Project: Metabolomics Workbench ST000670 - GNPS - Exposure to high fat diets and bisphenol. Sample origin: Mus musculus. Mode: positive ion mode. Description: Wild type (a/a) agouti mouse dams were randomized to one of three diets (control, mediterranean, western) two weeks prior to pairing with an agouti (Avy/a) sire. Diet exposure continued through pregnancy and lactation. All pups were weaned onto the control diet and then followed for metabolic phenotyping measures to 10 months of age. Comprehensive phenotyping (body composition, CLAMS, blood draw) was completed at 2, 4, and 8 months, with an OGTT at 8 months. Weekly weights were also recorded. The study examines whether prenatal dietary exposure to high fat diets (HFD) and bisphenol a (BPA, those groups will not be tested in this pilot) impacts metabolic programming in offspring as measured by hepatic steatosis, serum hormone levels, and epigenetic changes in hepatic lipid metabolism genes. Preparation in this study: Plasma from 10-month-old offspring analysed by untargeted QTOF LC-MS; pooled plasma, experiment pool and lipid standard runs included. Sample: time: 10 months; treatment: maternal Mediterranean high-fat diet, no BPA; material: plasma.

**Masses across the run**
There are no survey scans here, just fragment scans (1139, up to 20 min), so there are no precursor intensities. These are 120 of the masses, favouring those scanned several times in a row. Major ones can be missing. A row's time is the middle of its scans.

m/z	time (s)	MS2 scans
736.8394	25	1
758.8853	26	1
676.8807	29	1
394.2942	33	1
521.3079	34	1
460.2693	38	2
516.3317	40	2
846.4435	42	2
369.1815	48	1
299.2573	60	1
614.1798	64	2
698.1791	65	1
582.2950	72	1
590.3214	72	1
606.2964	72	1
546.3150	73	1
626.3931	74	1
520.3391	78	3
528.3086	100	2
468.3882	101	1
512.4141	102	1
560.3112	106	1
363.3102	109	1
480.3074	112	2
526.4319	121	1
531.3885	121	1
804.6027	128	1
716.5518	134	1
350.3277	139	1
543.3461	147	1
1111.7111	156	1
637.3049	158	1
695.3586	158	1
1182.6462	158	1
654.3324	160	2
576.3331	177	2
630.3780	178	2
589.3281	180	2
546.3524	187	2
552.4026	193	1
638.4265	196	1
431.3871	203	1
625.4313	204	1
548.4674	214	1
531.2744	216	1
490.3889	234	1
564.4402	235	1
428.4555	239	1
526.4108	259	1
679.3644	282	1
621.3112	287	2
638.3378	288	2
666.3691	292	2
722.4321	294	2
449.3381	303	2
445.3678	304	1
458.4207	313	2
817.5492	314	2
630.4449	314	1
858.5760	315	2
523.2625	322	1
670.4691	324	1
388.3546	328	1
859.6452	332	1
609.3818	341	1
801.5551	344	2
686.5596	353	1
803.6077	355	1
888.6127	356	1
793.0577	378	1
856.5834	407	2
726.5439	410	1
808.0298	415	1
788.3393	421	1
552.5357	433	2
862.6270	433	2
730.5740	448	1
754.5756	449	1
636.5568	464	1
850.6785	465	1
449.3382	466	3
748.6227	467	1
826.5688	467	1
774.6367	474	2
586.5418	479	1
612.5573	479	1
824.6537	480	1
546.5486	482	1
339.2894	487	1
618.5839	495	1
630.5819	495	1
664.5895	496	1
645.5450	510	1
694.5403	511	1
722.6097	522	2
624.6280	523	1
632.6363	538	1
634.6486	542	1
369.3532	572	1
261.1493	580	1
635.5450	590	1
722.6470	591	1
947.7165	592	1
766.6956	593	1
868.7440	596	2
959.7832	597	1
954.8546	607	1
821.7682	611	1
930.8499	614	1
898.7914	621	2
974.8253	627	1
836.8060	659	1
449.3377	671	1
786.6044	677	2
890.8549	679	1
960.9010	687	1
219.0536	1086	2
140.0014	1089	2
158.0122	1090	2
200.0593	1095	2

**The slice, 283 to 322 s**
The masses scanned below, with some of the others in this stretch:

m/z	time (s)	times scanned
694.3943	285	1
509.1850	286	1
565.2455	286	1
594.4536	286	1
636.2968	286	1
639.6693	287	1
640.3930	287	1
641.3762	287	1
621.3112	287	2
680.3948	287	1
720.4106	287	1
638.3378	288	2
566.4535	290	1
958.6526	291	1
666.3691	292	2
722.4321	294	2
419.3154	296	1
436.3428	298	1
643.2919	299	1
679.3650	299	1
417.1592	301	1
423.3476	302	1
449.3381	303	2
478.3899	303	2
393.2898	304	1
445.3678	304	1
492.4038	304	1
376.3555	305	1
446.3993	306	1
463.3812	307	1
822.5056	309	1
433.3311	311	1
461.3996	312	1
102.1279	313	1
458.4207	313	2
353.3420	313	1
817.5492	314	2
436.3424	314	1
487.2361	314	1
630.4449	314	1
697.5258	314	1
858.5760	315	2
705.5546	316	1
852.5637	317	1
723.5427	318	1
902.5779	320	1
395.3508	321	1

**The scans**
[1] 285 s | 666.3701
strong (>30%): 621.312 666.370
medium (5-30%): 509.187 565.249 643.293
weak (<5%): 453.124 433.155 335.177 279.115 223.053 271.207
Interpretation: Tentative formulas, best first: C31H56NO14+, score 0.21. Mass differences fit C2H7N to 621.312.

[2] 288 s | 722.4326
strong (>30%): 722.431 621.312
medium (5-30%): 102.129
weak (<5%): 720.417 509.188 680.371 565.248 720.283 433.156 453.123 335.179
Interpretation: Tentative formulas, best first: C35H64NO14+, score 0.13. By mass alone: 102.129 C6H16N+.

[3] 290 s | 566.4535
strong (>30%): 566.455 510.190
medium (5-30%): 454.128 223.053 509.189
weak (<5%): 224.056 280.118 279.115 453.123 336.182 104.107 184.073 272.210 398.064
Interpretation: Tentative composition C30H65NO6P+.

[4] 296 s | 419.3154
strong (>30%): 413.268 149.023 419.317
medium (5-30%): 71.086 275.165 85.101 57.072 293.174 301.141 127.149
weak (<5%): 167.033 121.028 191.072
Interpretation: Composition C26H43O4+; not identified further.

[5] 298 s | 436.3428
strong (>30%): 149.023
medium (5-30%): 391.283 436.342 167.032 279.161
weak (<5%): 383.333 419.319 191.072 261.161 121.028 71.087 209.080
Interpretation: Likely formula C26H42O4 ([M+NH4]+, ion C26H46NO4+). (p = 0.88). Class: Benzene and substituted derivatives. This scan alone may not settle the call.
Fragment ions: m/z 149.023 C8H5O3+; m/z 279.161 C16H23O4+ (C10H23N lost); m/z 391.283 C24H39O4+ (C2H7N lost); m/z 436.342 precursor

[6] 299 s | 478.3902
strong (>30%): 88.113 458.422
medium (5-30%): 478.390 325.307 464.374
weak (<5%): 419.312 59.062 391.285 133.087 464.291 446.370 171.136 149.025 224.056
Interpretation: Composition C29H52NO4+; not identified further. This scan alone may not settle the call. (p = 0.95).
Fragment ions: m/z 88.113 C5H14N+; m/z 464.374 C28H50NO4+ (CH2 lost); m/z 478.390 precursor

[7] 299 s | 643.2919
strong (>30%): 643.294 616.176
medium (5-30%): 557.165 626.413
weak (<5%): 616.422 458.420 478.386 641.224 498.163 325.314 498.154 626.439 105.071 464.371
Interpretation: Tentative composition C33H50NaO7P2+. This scan alone may not settle the call. Much of the strong signal is not assigned to this ion.

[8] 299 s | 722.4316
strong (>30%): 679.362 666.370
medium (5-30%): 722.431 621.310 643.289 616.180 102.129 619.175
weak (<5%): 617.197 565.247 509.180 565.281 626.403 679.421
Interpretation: Mass differences fit C4H8 to 666.370. By mass alone: 102.129 C6H16N+.

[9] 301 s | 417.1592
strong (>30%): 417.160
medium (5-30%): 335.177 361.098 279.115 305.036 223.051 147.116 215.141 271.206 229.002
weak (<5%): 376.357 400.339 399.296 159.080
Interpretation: Tentative composition C19H31O6P2+. (p = 0.56).
Fragment ions: m/z 147.116 C11H15+; m/z 159.080 C11H11O+; m/z 215.141 C15H19O+; m/z 229.002 C5H11O6P2+ (C14H20 lost); m/z 305.036 C11H15O6P2+ (C8H16 lost); m/z 335.177 C19H28O3P+ (H3O3P lost); m/z 361.098 C15H23O6P2+ (C4H8 lost); m/z 417.160 precursor
Possible structures for C19H30O6P2 [M+H]+ (probability): CC(C)(C)c1ccc(OP2OCC3(COP(O)OC3)CO2)c(C(C)(C)C)c1 0.23; something else 0.77

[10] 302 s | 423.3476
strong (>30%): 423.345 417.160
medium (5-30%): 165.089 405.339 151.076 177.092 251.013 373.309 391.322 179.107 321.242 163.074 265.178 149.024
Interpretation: Tentative composition C26H47O4+. (p = 0.69).
Fragment ions: m/z 151.076 C9H11O2+; m/z 177.092 C11H13O2+; m/z 179.107 C11H15O2+; m/z 265.178 C16H25O3+ (C10H22O lost); m/z 321.242 C20H33O3+ (C6H14O lost); m/z 373.309 C25H41O2+; m/z 391.322 C25H43O3+ (CH4O lost); m/z 405.339 C26H45O3+ (H2O lost); m/z 423.345 precursor

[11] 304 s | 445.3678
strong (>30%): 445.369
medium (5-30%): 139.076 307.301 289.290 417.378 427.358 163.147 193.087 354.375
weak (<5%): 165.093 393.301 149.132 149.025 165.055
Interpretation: Composition C29H49O3+; not identified further. (p = 0.98).
Fragment ions: m/z 139.076 C8H11O2+; m/z 149.025 C8H5O3+; m/z 149.132 C11H17+; m/z 163.147 C12H19+; m/z 165.055 C9H9O3+; m/z 165.093 C10H13O2+; m/z 193.087 C11H13O3+; m/z 289.290 C21H37+ (C8H12O3 lost); m/z 307.301 C21H39O+ (C8H10O2 lost); m/z 417.378 C28H49O2+ (CO lost); m/z 427.358 C29H47O2+ (H2O lost); m/z 445.369 precursor

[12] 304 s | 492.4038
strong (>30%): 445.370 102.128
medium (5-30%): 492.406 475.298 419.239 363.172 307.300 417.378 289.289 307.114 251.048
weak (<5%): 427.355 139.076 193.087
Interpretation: Tentative formulas, best first: C30H54NO4+, score 0.26. By mass alone: 102.128 C6H16N+.

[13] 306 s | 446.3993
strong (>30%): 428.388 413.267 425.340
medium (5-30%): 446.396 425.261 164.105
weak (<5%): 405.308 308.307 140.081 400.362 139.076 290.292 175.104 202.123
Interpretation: Tentative composition C29H52NO2+. This scan alone may not settle the call.

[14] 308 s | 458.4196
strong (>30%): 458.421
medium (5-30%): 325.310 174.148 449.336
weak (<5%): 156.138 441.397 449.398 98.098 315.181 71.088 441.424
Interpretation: Tentative composition C27H56NO4+. This scan alone may not settle the call. (p = 0.72).
Fragment ions: m/z 156.138 C9H18NO+; m/z 174.148 C9H20NO2+; m/z 325.310 C21H41O2+ (C6H15NO2 lost); m/z 441.397 C27H53O4+ (NH3 lost); m/z 458.421 precursor

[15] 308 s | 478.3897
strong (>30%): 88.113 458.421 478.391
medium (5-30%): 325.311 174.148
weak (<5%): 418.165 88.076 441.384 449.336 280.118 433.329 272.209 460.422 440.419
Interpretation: Tentative composition C29H52NO4+. This scan alone may not settle the call. (p = 0.86).
Fragment ions: m/z 88.113 C5H14N+; m/z 174.148 C9H20NO2+; m/z 325.311 C21H41O2+ (C8H11NO2 lost); m/z 478.391 precursor

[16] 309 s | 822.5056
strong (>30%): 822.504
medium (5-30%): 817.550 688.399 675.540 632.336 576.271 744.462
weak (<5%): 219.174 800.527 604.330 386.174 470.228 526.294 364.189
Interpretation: Tentative composition C48H69N3NaO7+. This ion alone may not settle the call. (p = 0.61)

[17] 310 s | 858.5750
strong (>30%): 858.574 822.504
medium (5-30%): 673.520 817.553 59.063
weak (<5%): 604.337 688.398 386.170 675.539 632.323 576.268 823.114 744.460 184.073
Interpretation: Tentative composition C50H76N5O7+. This ion alone may not settle the call.

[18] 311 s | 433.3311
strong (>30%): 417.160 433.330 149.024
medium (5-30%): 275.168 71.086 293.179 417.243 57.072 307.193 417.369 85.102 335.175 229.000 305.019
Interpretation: Composition C27H45O4+; not identified further. This scan alone may not settle the call.

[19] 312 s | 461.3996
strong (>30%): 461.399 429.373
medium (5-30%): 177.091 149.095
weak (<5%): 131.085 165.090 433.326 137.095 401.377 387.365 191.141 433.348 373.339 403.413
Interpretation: Tentative composition C30H53O3+. (p = 0.79).
Fragment ions: m/z 131.085 C10H11+; m/z 137.095 C9H13O+; m/z 149.095 C10H13O+; m/z 165.090 C10H13O2+; m/z 177.091 C11H13O2+; m/z 387.365 C27H47O+ (C3H6O2 lost); m/z 401.377 C28H49O+ (C2H4O2 lost); m/z 429.373 C29H49O2+ (CH4O lost); m/z 461.399 precursor
Possible structures for C30H52O3 [M+H]+ (probability): COC(C)(CCCC(C)CCCC(C)CCCC(C)C)CCC1=C(C)C(=O)C(C)=C(C)C1=O 0.11; Schleicherastatin 1, CCC(CC(O)C(C)C1CCC2C3C(OC)C=C4CC(O)CCC4(C)C3CCC12C)C(C)C 0.10; COCc1c(C)c(C)c(O)c2c1OC(C)(CCCC(C)CCCC(C)CCCC(C)C)CC2 0.08; something else 0.71

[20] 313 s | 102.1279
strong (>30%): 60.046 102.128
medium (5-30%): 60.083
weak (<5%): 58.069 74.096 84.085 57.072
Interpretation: Tentative composition C6H16N+.

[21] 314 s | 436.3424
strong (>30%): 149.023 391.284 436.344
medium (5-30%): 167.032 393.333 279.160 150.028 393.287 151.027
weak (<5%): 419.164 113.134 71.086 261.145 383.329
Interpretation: Likely formula C26H42O4 ([M+NH4]+, ion C26H46NO4+). (p = 0.92).
Fragment ions: m/z 149.023 C8H5O3+; m/z 279.160 C16H23O4+ (C10H23N lost); m/z 391.284 C24H39O4+ (C2H7N lost); m/z 436.344 precursor

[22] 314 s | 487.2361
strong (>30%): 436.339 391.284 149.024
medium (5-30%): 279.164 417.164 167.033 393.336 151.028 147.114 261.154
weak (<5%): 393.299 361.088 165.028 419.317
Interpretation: Tentative composition C24H41O6P2+. This scan alone may not settle the call.

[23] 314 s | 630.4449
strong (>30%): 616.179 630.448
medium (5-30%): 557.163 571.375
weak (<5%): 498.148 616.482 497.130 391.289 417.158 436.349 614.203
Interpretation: Tentative composition C32H66NNaO7P+. This scan alone may not settle the call. Much of the strong signal is not assigned to this ion.

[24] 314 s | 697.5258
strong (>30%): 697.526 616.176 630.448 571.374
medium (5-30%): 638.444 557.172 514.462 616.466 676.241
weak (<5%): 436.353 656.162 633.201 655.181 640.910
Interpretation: Composition C37H75N2NaO6P+; not identified further. This scan alone may not settle the call.

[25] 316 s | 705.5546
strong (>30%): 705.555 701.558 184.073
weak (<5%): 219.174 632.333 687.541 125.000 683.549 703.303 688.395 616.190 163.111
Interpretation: Tentative composition C38H78N2O7P+.

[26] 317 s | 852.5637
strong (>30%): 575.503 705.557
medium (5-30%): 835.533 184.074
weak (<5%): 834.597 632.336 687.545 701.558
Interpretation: phosphatidylinositol; PI 34:2; C43H79O13P; [M+NH4]+.
Fragment ions: m/z 575.503 C37H67O4+; m/z 705.557 C39H77O10+ (C4H6NO3P lost); m/z 835.533 C43H80O13P+ (NH3 lost)

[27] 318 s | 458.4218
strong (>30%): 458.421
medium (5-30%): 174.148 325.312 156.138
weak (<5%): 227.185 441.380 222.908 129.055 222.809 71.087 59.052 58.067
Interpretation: Likely formula C27H55NO4 ([M+H]+, ion C27H56NO4+). (p = 0.91). Class: Fatty Acyls.
Fragment ions: m/z 71.087 C5H11+; m/z 129.055 C6H9O3+; m/z 156.138 C9H18NO+; m/z 174.148 C9H20NO2+; m/z 325.312 C21H41O2+ (C6H15NO2 lost); m/z 458.421 precursor
Possible structures for C27H55NO4 [M+H]+ (probability): CCCCCCCCCCCCCCCCCC(=O)OC(C)CN(CC(C)O)CC(C)O (in silico) 0.10; something else 0.90

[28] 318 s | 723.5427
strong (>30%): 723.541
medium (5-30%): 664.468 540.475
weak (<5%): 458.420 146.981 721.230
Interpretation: A weak lead: SM 34:2;O2, C39H77N2O6P, [M+Na]+. (p = 0.56).
Fragment ions: m/z 664.468 C36H68NNaO6P+ (C3H9N lost); m/z 723.541 precursor

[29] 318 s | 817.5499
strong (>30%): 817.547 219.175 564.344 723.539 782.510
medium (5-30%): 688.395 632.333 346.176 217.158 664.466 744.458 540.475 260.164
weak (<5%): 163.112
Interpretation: Likely formula C48H69N3O7 ([M+NH4]+, ion C48H73N4O7+). (p = 0.73). Class: Benzene and substituted derivatives.
Fragment ions: m/z 217.158 C15H21O+; m/z 219.175 C15H23O+; m/z 260.164 C16H22NO2+; m/z 346.176 C18H24N3O4+; m/z 564.344 C33H46N3O5+; m/z 632.333 C36H46N3O7+ (C12H27N lost); m/z 664.466 C40H62N3O5+ (C8H11NO2 lost); m/z 688.395 C40H54N3O7+ (C8H19N lost); m/z 744.458 C44H62N3O7+ (C4H11N lost); m/z 782.510 C48H68N3O6+ (H2O + NH3 lost); m/z 817.547 precursor
Possible structures for C48H69N3O7 [M+NH4]+ (probability): CC(C)(C)c1cc(Cn2c(=O)n(Cc3cc(C(C)(C)C)c(O)c(C(C)(C)C)c3)c(=O)n(C(O)c3cc(C(C)(C)C)c(O)c(C(C)(C)C)c3)c2=O)cc(C(C)(C)C)c1O (in silico) 0.12; CC(C)(C)c1cc(Cn2c(=O)n(Cc3cc(C(C)(C)C)c(O)c(C(C)(C)C)c3)c(=O)n(Cc3cc(C(C)(C)C)c(O)c(C(C)(C)CO)c3)c2=O)cc(C(C)(C)C)c1O (in silico) 0.04; something else 0.84

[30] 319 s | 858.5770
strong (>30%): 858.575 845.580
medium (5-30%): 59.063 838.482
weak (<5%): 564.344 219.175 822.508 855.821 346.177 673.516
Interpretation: Tentative composition C50H76N5O7+. This ion alone may not settle the call.

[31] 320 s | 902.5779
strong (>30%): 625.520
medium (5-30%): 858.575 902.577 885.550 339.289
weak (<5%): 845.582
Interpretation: Fragments are those of a phosphatidylinositol. Mass fits PI 38:5, C47H81O13P, as [M+NH4]+.
Fragment ions: m/z 339.289 C21H39O3+; m/z 885.550 C47H82O13P+ (NH3 lost); m/z 902.577 precursor

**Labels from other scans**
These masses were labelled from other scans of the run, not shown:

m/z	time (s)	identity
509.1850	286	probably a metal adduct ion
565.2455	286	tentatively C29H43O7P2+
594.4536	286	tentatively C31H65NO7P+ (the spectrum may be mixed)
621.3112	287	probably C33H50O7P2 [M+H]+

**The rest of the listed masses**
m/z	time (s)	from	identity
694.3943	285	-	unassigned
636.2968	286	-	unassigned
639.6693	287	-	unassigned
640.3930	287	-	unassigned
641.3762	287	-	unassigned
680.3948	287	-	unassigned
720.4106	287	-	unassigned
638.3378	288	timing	probably [M+NH4]+ of the molecule that gives 621.3112 (C33H50O7P2)
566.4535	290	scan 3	tentatively C30H65NO6P+
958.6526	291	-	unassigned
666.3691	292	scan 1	unassigned
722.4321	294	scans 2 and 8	unassigned
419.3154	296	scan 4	probably C26H43O4+
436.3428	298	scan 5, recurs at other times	probably C26H42O4 [M+NH4]+ (perhaps background, or a peak's tail)
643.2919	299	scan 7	tentatively C33H50NaO7P2+ (the spectrum may be mixed)
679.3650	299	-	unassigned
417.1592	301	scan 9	tentatively C19H31O6P2+
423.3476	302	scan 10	tentatively C26H47O4+
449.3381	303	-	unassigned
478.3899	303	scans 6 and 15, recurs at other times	probably C29H52NO4+ (perhaps background, or a peak's tail)
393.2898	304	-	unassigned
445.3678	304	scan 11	C29H49O3+
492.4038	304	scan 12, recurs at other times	unassigned (perhaps background, or a peak's tail)
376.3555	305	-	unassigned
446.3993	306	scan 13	tentatively C29H52NO2+
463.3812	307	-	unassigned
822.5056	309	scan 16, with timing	probably [M+Na]+ of the molecule that gives 817.5492 (C48H69N3O7)
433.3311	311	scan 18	probably C27H45O4+
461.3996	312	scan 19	tentatively C30H53O3+
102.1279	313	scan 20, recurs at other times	tentatively C6H16N+ (perhaps background, or a peak's tail)
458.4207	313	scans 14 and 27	probably C27H55NO4 [M+H]+
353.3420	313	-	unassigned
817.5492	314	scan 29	probably C48H69N3O7 [M+NH4]+
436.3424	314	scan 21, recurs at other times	probably C26H42O4 [M+NH4]+ (perhaps background, or a peak's tail)
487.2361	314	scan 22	tentatively C24H41O6P2+
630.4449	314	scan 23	tentatively C32H66NNaO7P+ (the spectrum may be mixed)
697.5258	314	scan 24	probably C37H75N2NaO6P+
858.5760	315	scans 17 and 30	tentatively C50H76N5O7+
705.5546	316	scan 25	tentatively C38H78N2O7P+
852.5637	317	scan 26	PI 34:2, C43H79O13P [M+NH4]+
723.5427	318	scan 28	tentatively SM 34:2;O2, C39H77N2O6P [M+Na]+
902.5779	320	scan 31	PI 38:5, C47H81O13P [M+NH4]+
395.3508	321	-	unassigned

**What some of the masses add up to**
- At 287 s, 2 masses probably come from one molecule, C33H50O7P2: 621.3112 [M+H]+ and 638.3378 [M+NH4]+.
- At 314 s, 2 masses probably come from one molecule, C48H69N3O7: 817.5492 [M+NH4]+ and 822.5056 [M+Na]+.